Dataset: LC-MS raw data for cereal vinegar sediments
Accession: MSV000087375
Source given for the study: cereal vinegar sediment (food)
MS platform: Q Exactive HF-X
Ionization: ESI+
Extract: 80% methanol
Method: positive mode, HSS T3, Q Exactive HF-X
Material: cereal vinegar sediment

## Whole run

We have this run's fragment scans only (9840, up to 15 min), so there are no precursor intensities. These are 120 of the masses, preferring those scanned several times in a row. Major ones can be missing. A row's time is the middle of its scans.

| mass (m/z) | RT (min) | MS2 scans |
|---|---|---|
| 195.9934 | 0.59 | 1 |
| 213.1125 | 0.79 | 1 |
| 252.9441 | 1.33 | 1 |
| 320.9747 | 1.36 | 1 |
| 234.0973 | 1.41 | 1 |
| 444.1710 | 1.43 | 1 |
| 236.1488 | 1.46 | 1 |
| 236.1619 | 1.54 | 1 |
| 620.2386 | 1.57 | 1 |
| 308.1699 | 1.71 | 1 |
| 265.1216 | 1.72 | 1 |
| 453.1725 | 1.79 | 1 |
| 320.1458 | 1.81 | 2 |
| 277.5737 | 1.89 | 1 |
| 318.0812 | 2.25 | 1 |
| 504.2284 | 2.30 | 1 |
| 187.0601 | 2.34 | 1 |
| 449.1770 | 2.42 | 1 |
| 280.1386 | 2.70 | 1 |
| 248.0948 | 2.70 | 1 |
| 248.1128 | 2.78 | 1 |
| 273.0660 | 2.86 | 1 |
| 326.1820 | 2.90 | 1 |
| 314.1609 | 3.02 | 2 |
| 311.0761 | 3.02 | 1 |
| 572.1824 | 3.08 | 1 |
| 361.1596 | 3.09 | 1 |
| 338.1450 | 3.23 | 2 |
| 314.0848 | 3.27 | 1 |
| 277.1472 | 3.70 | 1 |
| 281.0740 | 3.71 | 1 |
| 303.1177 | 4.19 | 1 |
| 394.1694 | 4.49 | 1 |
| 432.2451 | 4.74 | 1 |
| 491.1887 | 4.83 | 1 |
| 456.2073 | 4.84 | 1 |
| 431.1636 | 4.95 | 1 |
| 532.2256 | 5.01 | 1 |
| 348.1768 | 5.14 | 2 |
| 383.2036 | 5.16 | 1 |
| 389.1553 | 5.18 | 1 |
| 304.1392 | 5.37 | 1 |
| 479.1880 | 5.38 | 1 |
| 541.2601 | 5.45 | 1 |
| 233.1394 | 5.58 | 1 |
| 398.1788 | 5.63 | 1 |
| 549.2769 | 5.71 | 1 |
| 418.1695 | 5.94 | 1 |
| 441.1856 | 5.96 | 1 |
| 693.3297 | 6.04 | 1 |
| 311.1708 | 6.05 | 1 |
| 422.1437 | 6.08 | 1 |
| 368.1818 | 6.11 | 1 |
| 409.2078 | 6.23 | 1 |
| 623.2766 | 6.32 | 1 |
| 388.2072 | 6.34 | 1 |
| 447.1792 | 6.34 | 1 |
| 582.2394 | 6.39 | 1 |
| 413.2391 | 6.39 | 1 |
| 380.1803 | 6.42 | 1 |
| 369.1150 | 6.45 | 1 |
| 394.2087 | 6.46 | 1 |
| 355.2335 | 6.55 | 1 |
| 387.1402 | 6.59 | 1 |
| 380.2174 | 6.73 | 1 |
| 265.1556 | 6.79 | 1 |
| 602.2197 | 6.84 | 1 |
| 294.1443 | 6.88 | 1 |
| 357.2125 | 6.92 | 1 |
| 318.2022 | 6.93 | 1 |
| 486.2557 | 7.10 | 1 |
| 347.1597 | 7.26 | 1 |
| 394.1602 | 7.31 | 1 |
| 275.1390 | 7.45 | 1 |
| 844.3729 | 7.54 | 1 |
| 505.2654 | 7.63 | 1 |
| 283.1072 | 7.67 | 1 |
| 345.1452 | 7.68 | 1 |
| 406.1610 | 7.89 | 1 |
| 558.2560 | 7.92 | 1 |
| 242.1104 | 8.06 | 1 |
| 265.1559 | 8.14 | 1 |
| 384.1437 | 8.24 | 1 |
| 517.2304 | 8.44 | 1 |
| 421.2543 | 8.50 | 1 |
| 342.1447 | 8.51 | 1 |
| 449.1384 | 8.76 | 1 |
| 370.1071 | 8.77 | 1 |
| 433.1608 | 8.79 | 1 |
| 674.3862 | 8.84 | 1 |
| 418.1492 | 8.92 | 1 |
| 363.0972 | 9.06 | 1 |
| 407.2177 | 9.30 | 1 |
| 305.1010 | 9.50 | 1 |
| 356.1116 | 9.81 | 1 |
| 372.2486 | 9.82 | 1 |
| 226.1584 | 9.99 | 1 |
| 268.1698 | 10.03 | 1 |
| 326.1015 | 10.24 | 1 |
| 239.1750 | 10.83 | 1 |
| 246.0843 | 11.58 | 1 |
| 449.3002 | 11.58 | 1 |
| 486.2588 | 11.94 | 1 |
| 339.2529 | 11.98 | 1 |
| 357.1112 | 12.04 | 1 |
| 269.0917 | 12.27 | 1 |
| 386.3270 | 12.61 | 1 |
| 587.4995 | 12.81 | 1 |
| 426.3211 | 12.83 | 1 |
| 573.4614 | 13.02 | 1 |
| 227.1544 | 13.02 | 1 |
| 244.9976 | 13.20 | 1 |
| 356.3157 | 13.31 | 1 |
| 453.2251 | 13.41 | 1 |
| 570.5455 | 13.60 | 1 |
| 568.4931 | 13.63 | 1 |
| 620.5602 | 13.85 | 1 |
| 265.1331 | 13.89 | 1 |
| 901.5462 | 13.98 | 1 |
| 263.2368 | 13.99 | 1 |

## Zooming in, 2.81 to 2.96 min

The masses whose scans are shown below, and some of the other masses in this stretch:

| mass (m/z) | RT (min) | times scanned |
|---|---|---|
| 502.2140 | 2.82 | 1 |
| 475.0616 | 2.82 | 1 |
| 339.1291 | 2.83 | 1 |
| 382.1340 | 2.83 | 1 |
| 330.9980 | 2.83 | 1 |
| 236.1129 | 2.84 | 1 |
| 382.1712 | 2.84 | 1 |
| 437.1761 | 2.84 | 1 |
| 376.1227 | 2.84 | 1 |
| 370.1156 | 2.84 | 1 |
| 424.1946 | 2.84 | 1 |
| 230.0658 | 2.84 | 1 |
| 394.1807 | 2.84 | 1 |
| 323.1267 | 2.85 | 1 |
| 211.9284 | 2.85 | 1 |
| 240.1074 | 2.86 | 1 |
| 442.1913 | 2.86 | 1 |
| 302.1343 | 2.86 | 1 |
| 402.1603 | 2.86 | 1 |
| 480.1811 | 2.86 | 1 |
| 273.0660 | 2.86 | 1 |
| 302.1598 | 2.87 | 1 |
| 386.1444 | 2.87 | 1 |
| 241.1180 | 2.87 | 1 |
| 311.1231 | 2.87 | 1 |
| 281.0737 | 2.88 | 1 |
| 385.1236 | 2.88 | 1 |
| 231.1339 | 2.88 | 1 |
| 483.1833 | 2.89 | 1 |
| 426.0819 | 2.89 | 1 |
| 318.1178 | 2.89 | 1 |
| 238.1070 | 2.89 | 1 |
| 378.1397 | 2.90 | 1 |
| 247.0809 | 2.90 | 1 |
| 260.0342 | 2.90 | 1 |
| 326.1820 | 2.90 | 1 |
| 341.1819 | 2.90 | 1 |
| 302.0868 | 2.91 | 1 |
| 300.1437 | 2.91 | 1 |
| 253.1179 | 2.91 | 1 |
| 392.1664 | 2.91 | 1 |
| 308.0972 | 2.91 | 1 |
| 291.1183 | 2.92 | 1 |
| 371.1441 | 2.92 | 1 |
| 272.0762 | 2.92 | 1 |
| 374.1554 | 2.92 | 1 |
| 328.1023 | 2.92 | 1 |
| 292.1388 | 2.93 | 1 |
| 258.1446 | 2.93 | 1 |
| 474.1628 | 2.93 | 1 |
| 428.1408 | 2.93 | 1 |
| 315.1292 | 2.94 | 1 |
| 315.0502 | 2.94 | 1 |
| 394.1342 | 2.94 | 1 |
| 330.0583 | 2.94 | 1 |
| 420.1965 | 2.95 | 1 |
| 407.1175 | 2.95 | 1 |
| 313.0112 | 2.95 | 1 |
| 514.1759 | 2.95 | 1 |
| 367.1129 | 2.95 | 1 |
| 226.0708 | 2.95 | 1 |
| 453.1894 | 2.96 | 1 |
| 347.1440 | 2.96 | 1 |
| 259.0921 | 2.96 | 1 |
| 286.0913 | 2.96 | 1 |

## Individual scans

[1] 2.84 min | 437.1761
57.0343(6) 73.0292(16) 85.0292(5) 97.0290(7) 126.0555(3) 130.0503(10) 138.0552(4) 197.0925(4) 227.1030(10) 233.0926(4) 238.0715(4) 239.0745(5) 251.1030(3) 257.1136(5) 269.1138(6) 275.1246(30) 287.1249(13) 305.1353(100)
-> Likely formula C17H28N2O11 ([M+H]+, ion C17H29N2O11+).
Peaks: 57.0343 = C3H5O+ | 73.0292 = C3H5O2+ | 85.0292 = C4H5O2+ | 97.0290 = C5H5O2+ | 130.0503 = C5H8NO3+ | 227.1030 = C10H15N2O4+ | 238.0715 = C11H12NO5+ | 257.1136 = C11H17N2O5+ (loss of C6H12O6) | 269.1138 = C12H17N2O5+ (loss of C5H12O6) | 275.1246 = C11H19N2O6+ (loss of C6H10O5) | 287.1249 = C12H19N2O6+ (loss of C5H10O5) | 305.1353 = C12H21N2O7+ (loss of C5H8O4)

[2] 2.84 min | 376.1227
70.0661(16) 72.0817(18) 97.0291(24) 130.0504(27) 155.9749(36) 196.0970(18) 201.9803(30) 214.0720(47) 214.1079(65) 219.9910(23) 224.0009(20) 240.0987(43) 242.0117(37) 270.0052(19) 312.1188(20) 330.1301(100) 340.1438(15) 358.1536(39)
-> Mass differences fit C6H10O5 to 214.0720. Small ions: 130.0504 C5H8NO3+, 97.0291 C5H5O2+.

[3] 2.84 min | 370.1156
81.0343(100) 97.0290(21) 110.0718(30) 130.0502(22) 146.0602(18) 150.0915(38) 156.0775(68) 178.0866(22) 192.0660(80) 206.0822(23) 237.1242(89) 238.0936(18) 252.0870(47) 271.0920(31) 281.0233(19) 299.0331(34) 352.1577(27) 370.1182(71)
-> Small ions: 156.0775 C6H10N3O2+, 150.0915 C9H12NO+, 130.0502 C5H8NO3+, 110.0718 C5H8N3+, 97.0290 C5H5O2+, 81.0343 C5H5O+. Possible markers: 110.0718 (histidine immonium).

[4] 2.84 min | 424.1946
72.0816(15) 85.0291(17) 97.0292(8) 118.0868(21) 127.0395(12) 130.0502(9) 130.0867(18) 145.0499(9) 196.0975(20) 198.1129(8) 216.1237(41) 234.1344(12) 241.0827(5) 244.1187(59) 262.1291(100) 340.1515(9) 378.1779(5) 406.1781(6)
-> Small ions: 130.0867 C6H12NO2+, 130.0502 C5H8NO3+, 127.0395 C6H7O3+, 118.0868 C5H12NO2+, 97.0292 C5H5O2+, 85.0291 C4H5O2+, 72.0816 C4H10N+.

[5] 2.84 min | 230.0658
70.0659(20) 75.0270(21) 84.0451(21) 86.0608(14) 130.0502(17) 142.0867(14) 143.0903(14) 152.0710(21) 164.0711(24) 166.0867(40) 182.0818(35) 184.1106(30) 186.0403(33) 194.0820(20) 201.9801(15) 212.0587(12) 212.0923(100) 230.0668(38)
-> Best ion formula, uncertain: C9H12NO6+.

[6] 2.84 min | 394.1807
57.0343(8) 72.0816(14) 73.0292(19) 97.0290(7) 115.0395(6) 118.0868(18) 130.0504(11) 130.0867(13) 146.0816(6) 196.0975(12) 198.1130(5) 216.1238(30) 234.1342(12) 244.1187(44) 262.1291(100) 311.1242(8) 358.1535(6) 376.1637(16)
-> Likely formula C15H27N3O9 ([M+H]+, ion C15H28N3O9+).
Peaks: 57.0343 = C3H5O+ | 72.0816 = C4H10N+ | 73.0292 = C3H5O2+ | 97.0290 = C5H5O2+ | 115.0395 = C5H7O3+ | 118.0868 = C5H12NO2+ | 130.0504 = C5H8NO3+ | 130.0867 = C6H12NO2+ | 146.0816 = C6H12NO3+ | 196.0975 = C10H14NO3+ (loss of C5H14N2O6) | 198.1130 = C10H16NO3+ (loss of C5H12N2O6) | 216.1238 = C10H18NO4+ (loss of C5H10N2O5) | 234.1342 = C10H20NO5+ (loss of C5H8N2O4) | 244.1187 = C11H18NO5+ (loss of C4H10N2O4) | 262.1291 = C11H20NO6+ (loss of C4H8N2O3) | 311.1242 = C14H19N2O6+

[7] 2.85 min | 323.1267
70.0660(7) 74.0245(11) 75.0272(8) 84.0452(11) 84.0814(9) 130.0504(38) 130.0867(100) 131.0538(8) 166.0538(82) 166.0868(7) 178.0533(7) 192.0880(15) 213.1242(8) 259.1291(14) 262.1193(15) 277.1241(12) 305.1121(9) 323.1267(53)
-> Small ions: 130.0867 C6H12NO2+, 130.0504 C5H8NO3+, 84.0814 C5H10N+, 84.0452 C4H6NO+, 74.0245 C2H4NO2+, 70.0660 C4H8N+. Ranked ion formulas (unconfirmed): C12H23N2O6S+, score 0.42.

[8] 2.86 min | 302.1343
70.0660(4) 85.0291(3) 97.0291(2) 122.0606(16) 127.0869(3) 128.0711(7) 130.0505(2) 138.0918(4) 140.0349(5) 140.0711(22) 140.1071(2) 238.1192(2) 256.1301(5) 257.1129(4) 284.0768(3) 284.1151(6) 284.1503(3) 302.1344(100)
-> Likely formula C12H19N3O6 ([M+H]+, ion C12H20N3O6+).
Peaks: 70.0660 = C4H8N+ | 85.0291 = C4H5O2+ | 97.0291 = C5H5O2+ | 122.0606 = C7H8NO+ (loss of C5H12N2O5) | 127.0869 = C6H11N2O+ (loss of C6H9NO5) | 128.0711 = C6H10NO2+ (loss of C6H10N2O4) | 130.0505 = C5H8NO3+ (loss of C7H12N2O3) | 138.0918 = C8H12NO+ (loss of C4H8N2O5) | 140.0349 = C6H6NO3+ (loss of C6H14N2O3) | 140.0711 = C7H10NO2+ (loss of C5H10N2O4) | 140.1071 = C8H14NO+ (loss of C4H6N2O5) | 238.1192 = C11H16N3O3+ (loss of CH2O2 + H2O) | 256.1301 = C11H18N3O4+ (loss of CH2O2) | 302.1344 = C12H20N3O6+ (precursor)

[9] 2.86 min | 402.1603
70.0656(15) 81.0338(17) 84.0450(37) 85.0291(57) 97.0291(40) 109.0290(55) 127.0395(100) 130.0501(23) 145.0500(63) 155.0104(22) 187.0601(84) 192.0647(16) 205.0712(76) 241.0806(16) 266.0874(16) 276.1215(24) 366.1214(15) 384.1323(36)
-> Composition C14H28NO12+; not identified further.
Peaks: 81.0338 = C5H5O+ | 85.0291 = C4H5O2+ | 97.0291 = C5H5O2+ | 109.0290 = C6H5O2+ | 127.0395 = C6H7O3+ | 145.0500 = C6H9O4+ | 187.0601 = C8H11O5+ | 205.0712 = C8H13O6+ (loss of C6H15NO6) | 266.0874 = C9H16NO8+ (loss of C5H12O4)

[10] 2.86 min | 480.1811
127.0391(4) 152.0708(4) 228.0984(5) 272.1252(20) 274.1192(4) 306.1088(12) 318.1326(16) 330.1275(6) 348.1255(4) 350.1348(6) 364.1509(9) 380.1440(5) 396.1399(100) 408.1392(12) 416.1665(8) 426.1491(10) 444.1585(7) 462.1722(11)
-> Likely formula C18H29N3O12 ([M+H]+, ion C18H30N3O12+).
Peaks: 228.0984 = C9H14N3O4+ | 272.1252 = C11H18N3O5+ | 318.1326 = C14H22O8+• | 364.1509 = C17H22N3O6+ | 396.1399 = C14H24N2O11+• | 408.1392 = C15H24N2O11+•

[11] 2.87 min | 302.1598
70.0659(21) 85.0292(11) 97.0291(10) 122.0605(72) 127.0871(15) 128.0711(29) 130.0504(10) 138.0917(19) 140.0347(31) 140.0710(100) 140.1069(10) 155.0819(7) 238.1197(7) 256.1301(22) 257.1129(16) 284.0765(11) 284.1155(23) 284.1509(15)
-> Likely formula C14H23NO6 ([M+H]+, ion C14H24NO6+).
Peaks: 70.0659 = C4H8N+ | 85.0292 = C4H5O2+ | 97.0291 = C5H5O2+ | 122.0605 = C7H8NO+ (loss of C7H16O5) | 128.0711 = C6H10NO2+ (loss of C8H14O4) | 130.0504 = C5H8NO3+ (loss of C9H16O3) | 138.0917 = C8H12NO+ (loss of C6H12O5) | 140.0347 = C6H6NO3+ (loss of C8H18O3) | 140.0710 = C7H10NO2+ (loss of C7H14O4) | 140.1069 = C8H14NO+ (loss of C6H10O5) | 284.1509 = C14H22NO5+ (loss of H2O)

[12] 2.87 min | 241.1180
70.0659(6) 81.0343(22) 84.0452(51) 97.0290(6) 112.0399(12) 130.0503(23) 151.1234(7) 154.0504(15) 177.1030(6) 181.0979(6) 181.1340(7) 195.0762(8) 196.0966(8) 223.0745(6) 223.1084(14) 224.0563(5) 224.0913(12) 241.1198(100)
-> Composition C11H17N2O4+; not identified further. Class: Carboxylic acids and derivatives.
Peaks: 70.0659 = C4H8N+ (loss of C7H9NO4) | 81.0343 = C5H5O+ (loss of C6H12N2O3) | 84.0452 = C4H6NO+ (loss of C7H11NO3) | 97.0290 = C5H5O2+ (loss of C6H12N2O2) | 112.0399 = C5H6NO2+ (loss of C6H11NO2) | 130.0503 = C5H8NO3+ (loss of C6H9NO) | 151.1234 = C9H15N2+ (loss of C2H2O4) | 154.0504 = C7H8NO3+ (loss of C4H9NO) | 177.1030 = C10H13N2O+ (loss of CH2O2 + H2O) | 181.0979 = C9H13N2O2+ (loss of C2H4O2) | 223.1084 = C11H15N2O3+ (loss of H2O) | 241.1198 = C11H17N2O4+ (precursor)

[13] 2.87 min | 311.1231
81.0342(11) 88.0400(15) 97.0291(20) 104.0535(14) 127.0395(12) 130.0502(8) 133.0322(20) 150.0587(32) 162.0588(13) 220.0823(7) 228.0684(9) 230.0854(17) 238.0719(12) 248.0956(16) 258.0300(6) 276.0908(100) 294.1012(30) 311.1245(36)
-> Best ion formula, uncertain: C14H19N2O6+. Another ion of the same compound would help confirm this. Much of the strong signal is not assigned to this ion.

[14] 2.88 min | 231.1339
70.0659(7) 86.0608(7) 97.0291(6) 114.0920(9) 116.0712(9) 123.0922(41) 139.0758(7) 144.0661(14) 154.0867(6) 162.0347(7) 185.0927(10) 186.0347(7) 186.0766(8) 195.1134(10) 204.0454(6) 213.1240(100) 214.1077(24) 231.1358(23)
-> Composition C10H19N2O4+; not identified further.
Peaks: 70.0659 = C4H8N+ (loss of C6H11NO4) | 86.0608 = C4H8NO+ (loss of C6H11NO3) | 97.0291 = C5H5O2+ (loss of C5H14N2O2) | 114.0920 = C6H12NO+ (loss of C4H7NO3) | 116.0712 = C5H10NO2+ (loss of C5H9NO2) | 123.0922 = C7H11N2+ (loss of C3H8O4) | 139.0758 = C8H11O2+ (loss of C2H8N2O2) | 144.0661 = C6H10NO3+ (loss of C4H9NO) | 154.0867 = C8H12NO2+ (loss of C2H7NO2) | 185.0927 = C8H13N2O3+ (loss of C2H6O) | 186.0766 = C8H12NO4+ (loss of C2H7N) | 195.1134 = C10H15N2O2+ (loss of 2 H2O) | 213.1240 = C10H17N2O3+ (loss of H2O) | 214.1077 = C10H16NO4+ (loss of NH3) | 231.1358 = C10H19N2O4+ (precursor)

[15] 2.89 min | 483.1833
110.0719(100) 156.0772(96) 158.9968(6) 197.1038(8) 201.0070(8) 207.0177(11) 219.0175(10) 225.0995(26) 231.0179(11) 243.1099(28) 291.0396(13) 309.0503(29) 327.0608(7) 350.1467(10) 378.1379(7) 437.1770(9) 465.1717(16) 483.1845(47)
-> Likely formula C19H26N6O9 ([M+H]+, ion C19H27N6O9+). Class: Polypeptides.
Peaks: 110.0719 = C5H8N3+ | 156.0772 = C6H10N3O2+ | 207.0177 = C9H5NO5+• | 225.0995 = C9H13N4O3+ | 243.1099 = C9H15N4O4+ | 291.0396 = C13H9NO7+• | 309.0503 = C13H11NO8+• | 483.1845 = C19H27N6O9+ (precursor)

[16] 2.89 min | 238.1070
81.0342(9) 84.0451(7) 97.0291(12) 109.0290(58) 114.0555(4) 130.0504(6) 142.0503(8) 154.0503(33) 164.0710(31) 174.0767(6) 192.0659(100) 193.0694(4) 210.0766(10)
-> Likely formula C12H15NO4 ([M+H]+, ion C12H16NO4+).
Peaks: 81.0342 = C5H5O+ (loss of C7H11NO3) | 84.0451 = C4H6NO+ (loss of C8H10O3) | 97.0291 = C5H5O2+ (loss of C7H11NO2) | 109.0290 = C6H5O2+ (loss of C6H11NO2) | 130.0504 = C5H8NO3+ (loss of C7H8O) | 142.0503 = C6H8NO3+ (loss of C6H8O) | 154.0503 = C7H8NO3+ (loss of C5H8O) | 164.0710 = C9H10NO2+ (loss of C3H6O2) | 174.0767 = C7H12NO4+ (loss of C5H4) | 192.0659 = C10H10NO3+ (loss of C2H6O) | 210.0766 = C10H12NO4+ (loss of C2H4)

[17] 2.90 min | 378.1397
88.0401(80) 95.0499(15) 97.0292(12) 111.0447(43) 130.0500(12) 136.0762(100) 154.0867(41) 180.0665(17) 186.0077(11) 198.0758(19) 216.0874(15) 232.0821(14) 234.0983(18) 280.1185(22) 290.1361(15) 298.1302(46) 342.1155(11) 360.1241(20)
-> Composition C15H24NO10+; not identified further.
Peaks: 88.0401 = C3H6NO2+ | 95.0499 = C6H7O+ | 97.0292 = C5H5O2+ | 111.0447 = C6H7O2+ | 130.0500 = C5H8NO3+ | 136.0762 = C8H10NO+ | 154.0867 = C8H12NO2+ | 180.0665 = C9H10NO3+ (loss of C6H14O7) | 216.0874 = C9H14NO5+ (loss of C6H10O5) | 232.0821 = C9H14NO6+ (loss of C6H10O4) | 234.0983 = C9H16NO6+ (loss of C6H8O4) | 280.1185 = C14H18NO5+ | 298.1302 = C14H20NO6+ (loss of CH4O4)

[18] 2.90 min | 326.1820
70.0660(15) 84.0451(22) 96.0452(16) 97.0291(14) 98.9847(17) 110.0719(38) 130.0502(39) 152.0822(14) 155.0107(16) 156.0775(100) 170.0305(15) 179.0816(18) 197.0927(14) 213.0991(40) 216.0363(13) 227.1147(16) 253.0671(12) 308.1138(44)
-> Small ions: 156.0775 C6H10N3O2+, 152.0822 C7H10N3O+, 110.0719 C5H8N3+, 97.0291 C5H5O2+, 96.0452 C5H6NO+, 84.0451 C4H6NO+. Possible markers: 110.0719 (histidine immonium), 84.0451 (glutamate or glutamine fragment).

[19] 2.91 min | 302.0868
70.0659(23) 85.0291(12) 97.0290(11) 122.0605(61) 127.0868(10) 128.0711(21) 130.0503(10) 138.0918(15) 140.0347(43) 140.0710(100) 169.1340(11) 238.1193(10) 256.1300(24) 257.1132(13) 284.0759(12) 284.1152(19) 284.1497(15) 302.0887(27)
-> Likely formula C12H15NO8 ([M+H]+, ion C12H16NO8+).
Peaks: 70.0659 = C4H8N+ | 85.0291 = C4H5O2+ | 97.0290 = C5H5O2+ | 122.0605 = C7H8NO+ (loss of C5H8O7) | 128.0711 = C6H10NO2+ (loss of C6H6O6) | 130.0503 = C5H8NO3+ (loss of C7H8O5) | 138.0918 = C8H12NO+ (loss of C4H4O7) | 140.0347 = C6H6NO3+ (loss of C6H10O5) | 140.0710 = C7H10NO2+ (loss of C5H6O6) | 302.0887 = C12H16NO8+ (precursor)

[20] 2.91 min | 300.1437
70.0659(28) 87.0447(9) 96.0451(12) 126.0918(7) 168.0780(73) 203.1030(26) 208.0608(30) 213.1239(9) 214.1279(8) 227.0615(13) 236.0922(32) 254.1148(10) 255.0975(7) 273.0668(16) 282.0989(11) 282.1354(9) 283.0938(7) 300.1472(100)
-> Mass differences fit H2O to 282.1354. Small ions: 168.0780 C7H10N3O2+, 126.0918 C7H12NO+, 96.0451 C5H6NO+, 87.0447 C4H7O2+, 70.0659 C4H8N+. Possible markers: 70.0659 (proline immonium).

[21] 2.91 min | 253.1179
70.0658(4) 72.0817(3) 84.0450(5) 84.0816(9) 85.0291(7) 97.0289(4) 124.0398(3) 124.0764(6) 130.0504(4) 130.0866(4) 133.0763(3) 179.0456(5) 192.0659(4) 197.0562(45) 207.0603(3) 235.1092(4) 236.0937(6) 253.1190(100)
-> Composition C12H17N2O4+; not identified further.
Peaks: 70.0658 = C4H8N+ (loss of C8H9NO4) | 72.0817 = C4H10N+ (loss of C8H7NO4) | 84.0450 = C4H6NO+ (loss of C8H11NO3) | 84.0816 = C5H10N+ (loss of C7H7NO4) | 85.0291 = C4H5O2+ (loss of C8H12N2O2) | 97.0289 = C5H5O2+ (loss of C7H12N2O2) | 124.0398 = C6H6NO2+ (loss of C6H11NO2) | 124.0764 = C7H10NO+ (loss of C5H7NO3) | 130.0504 = C5H8NO3+ (loss of C7H9NO) | 130.0866 = C6H12NO2+ (loss of C6H5NO2) | 133.0763 = C8H9N2+ (loss of C4H8O4) | 179.0456 = C8H7N2O3+ (loss of C4H10O) | 192.0659 = C10H10NO3+ (loss of C2H7NO) | 197.0562 = C8H9N2O4+ (loss of C4H8) | 235.1092 = C12H15N2O3+ (loss of H2O) | 236.0937 = C12H14NO4+ (loss of NH3) | 253.1190 = C12H17N2O4+ (precursor)

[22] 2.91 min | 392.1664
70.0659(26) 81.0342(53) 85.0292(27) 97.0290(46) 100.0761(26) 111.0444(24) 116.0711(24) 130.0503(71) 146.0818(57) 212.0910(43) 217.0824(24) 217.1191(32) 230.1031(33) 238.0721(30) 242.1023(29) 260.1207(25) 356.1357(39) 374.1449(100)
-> Small ions: 146.0818 C6H12NO3+, 130.0503 C5H8NO3+, 116.0711 C5H10NO2+, 111.0444 C6H7O2+, 100.0761 C5H10NO+, 97.0290 C5H5O2+, 85.0292 C4H5O2+, 81.0342 C5H5O+, 70.0659 C4H8N+. Possible markers: 70.0659 (proline immonium).

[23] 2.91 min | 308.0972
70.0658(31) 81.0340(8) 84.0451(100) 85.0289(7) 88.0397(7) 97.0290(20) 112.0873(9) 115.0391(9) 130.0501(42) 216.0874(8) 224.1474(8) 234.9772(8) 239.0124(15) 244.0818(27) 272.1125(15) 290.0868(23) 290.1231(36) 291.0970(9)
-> Likely formula C11H17NO9 ([M+H]+, ion C11H18NO9+). Class: Carboxylic acids and derivatives.
Peaks: 70.0658 = C4H8N+ | 81.0340 = C5H5O+ | 84.0451 = C4H6NO+ | 85.0289 = C4H5O2+ | 88.0397 = C3H6NO2+ | 97.0290 = C5H5O2+ | 115.0391 = C5H7O3+ (loss of C6H11NO6) | 130.0501 = C5H8NO3+ (loss of C6H10O6) | 216.0874 = C9H14NO5+ (loss of C2H4O4) | 244.0818 = C10H14NO6+ (loss of CH2O2 + H2O)

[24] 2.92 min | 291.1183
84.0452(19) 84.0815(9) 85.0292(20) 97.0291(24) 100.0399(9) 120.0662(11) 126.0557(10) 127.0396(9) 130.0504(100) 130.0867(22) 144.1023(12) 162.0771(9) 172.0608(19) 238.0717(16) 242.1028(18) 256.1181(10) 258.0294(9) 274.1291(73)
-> Small ions: 162.0771 C6H12NO4+, 144.1023 C7H14NO2+, 130.0867 C6H12NO2+, 130.0504 C5H8NO3+, 127.0396 C6H7O3+, 126.0557 C6H8NO2+, 120.0662 C4H10NO3+, 100.0399 C4H6NO2+, 97.0291 C5H5O2+, 85.0292 C4H5O2+, 84.0815 C5H10N+, 84.0452 C4H6NO+. Possible markers: 84.0452 (glutamate or glutamine fragment).

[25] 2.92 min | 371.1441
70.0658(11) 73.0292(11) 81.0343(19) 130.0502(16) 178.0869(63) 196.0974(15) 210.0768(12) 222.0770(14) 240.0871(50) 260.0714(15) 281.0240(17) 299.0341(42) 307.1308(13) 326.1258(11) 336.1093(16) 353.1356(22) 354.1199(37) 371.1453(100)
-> Mass differences fit NH3 to 354.1199, H2O to 353.1356, H2O + NH3 to 336.1093, CH2O2 + H2O to 307.1308. Small ions: 130.0502 C5H8NO3+, 81.0343 C5H5O+, 73.0292 C3H5O2+, 70.0658 C4H8N+. Possible markers: 70.0658 (proline immonium).

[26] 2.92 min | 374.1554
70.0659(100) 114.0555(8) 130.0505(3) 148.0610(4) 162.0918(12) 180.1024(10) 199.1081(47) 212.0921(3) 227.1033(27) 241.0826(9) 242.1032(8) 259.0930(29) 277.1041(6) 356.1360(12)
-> [M+H]+ of C15H23N3O8; a weak lead is Pro-Glu-Glu, O=C(O)CCC(NC(=O)C(CCC(=O)O)NC(=O)C1CCCN1)C(=O)O or something close to it.
Peaks: 70.0659 = C4H8N+ | 114.0555 = C5H8NO2+ | 162.0918 = C10H12NO+ | 180.1024 = C10H14NO2+ (loss of C5H10N2O6) | 199.1081 = C9H15N2O3+ (loss of C6H9NO5) | 227.1033 = C10H15N2O4+ (loss of C5H9NO4) | 241.0826 = C10H13N2O5+ (loss of C5H11NO3) | 242.1032 = C11H16NO5+ (loss of C4H8N2O3) | 259.0930 = C10H15N2O6+ (loss of C5H9NO2) | 277.1041 = C10H17N2O7+ (loss of C5H7NO)
Chance of each structure for C15H23N3O8 [M+H]+: 23% Pro-Glu-Glu, O=C(O)CCC(NC(=O)C(CCC(=O)O)NC(=O)C1CCCN1)C(=O)O | 77% something else

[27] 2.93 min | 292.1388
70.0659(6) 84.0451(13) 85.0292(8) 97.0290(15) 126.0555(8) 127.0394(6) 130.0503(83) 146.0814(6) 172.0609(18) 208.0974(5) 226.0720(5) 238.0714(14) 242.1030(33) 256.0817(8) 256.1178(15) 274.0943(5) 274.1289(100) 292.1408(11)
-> Composition C12H22NO7+; not identified further.
Peaks: 70.0659 = C4H8N+ | 84.0451 = C4H6NO+ | 85.0292 = C4H5O2+ | 97.0290 = C5H5O2+ (loss of C7H17NO5) | 126.0555 = C6H8NO2+ (loss of C6H14O5) | 127.0394 = C6H7O3+ (loss of C6H15NO4) | 130.0503 = C5H8NO3+ (loss of C7H14O4) | 146.0814 = C6H12NO3+ (loss of C6H10O4) | 172.0609 = C7H10NO4+ (loss of C5H12O3) | 208.0974 = C11H14NO3+ | 226.0720 = C10H12NO5+ | 242.1030 = C11H16NO5+ | 274.1289 = C12H20NO6+ (loss of H2O) | 292.1408 = C12H22NO7+ (precursor)

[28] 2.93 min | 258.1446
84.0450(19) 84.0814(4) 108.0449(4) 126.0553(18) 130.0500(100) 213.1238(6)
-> Composition C11H20N3O4+; not identified further.
Peaks: 84.0450 = C4H6NO+ (loss of C7H14N2O3) | 84.0814 = C5H10N+ (loss of C6H10N2O4) | 108.0449 = C6H6NO+ (loss of C5H14N2O3) | 126.0553 = C6H8NO2+ (loss of C5H12N2O2) | 130.0500 = C5H8NO3+ (loss of C6H12N2O) | 213.1238 = C10H17N2O3+ (loss of CH3NO)

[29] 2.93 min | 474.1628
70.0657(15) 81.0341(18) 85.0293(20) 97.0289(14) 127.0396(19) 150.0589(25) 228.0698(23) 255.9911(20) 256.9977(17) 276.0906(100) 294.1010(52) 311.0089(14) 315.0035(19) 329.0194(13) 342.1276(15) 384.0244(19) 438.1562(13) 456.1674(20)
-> Likely formula C17H31NO12S ([M+H]+, ion C17H32NO12S+).
Peaks: 70.0657 = C4H8N+ | 81.0341 = C5H5O+ | 85.0293 = C4H5O2+ | 97.0289 = C5H5O2+ | 127.0396 = C6H7O3+ | 150.0589 = C5H12NO2S+ | 228.0698 = C10H14NO3S+ | 256.9977 = C6H9O9S+ | 276.0906 = C11H18NO5S+ (loss of C6H14O7) | 294.1010 = C11H20NO6S+ (loss of C6H12O6) | 315.0035 = C8H11O11S+ (loss of C9H21NO) | 329.0194 = C9H13O11S+ (loss of C8H19NO)

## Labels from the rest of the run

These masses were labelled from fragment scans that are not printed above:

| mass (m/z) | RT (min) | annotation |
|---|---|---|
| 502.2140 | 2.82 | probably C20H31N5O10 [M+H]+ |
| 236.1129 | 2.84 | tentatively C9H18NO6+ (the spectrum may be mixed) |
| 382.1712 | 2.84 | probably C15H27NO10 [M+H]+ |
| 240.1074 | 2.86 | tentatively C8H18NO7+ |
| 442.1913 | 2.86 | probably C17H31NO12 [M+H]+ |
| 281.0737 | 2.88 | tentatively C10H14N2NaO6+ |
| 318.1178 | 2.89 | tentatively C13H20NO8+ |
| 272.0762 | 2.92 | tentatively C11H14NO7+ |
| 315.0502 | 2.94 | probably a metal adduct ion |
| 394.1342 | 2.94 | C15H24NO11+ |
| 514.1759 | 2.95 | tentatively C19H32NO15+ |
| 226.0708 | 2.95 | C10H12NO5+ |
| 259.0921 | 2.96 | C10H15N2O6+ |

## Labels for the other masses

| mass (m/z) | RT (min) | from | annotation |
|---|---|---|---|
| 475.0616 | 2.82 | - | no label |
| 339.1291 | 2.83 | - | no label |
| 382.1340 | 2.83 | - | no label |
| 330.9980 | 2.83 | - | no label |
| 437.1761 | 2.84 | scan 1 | probably C17H28N2O11 [M+H]+ |
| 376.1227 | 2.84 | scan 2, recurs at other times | no label (perhaps background, or a peak's tail) |
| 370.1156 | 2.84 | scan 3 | no label |
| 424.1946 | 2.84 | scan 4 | no label |
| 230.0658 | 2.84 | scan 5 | tentatively C9H12NO6+ |
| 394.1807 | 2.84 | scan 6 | probably C15H27N3O9 [M+H]+ |
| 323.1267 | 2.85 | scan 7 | no label |
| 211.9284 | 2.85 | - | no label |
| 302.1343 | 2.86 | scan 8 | probably C12H19N3O6 [M+H]+ |
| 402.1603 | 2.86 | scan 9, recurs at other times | C14H28NO12+ (perhaps background, or a peak's tail) |
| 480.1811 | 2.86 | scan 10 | probably C18H29N3O12 [M+H]+ |
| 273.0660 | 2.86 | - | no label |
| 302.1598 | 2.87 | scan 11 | probably C14H23NO6 [M+H]+ |
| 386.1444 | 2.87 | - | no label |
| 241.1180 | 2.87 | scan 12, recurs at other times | C11H17N2O4+ (perhaps background, or a peak's tail) |
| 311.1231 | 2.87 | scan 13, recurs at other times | tentatively C14H19N2O6+ (the spectrum may be mixed) (perhaps background, or a peak's tail) |
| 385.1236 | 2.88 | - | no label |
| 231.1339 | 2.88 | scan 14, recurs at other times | C10H19N2O4+ (perhaps background, or a peak's tail) |
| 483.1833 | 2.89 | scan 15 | probably C19H26N6O9 [M+H]+ |
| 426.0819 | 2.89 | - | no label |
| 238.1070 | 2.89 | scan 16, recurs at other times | probably C12H15NO4 [M+H]+ (perhaps background, or a peak's tail) |
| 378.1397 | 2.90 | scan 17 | C15H24NO10+ |
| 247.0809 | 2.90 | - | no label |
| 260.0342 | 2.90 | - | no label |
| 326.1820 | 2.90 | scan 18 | no label |
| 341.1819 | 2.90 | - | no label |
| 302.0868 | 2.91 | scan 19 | probably C12H15NO8 [M+H]+ |
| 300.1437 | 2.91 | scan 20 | no label |
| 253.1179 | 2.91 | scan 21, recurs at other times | C12H17N2O4+ (perhaps background, or a peak's tail) |
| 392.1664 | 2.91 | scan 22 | no label |
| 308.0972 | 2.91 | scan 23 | probably C11H17NO9 [M+H]+ |
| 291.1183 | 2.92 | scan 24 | no label |
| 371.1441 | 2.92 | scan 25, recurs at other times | no label (perhaps background, or a peak's tail) |
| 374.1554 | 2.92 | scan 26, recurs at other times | tentatively Pro-Glu-Glu or an isomer, C15H23N3O8 [M+H]+ (perhaps background, or a peak's tail) |
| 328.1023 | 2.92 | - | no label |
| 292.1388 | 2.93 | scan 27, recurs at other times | C12H22NO7+ (perhaps background, or a peak's tail) |
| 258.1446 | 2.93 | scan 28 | C11H20N3O4+ |
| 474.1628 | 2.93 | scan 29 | probably C17H31NO12S [M+H]+ |
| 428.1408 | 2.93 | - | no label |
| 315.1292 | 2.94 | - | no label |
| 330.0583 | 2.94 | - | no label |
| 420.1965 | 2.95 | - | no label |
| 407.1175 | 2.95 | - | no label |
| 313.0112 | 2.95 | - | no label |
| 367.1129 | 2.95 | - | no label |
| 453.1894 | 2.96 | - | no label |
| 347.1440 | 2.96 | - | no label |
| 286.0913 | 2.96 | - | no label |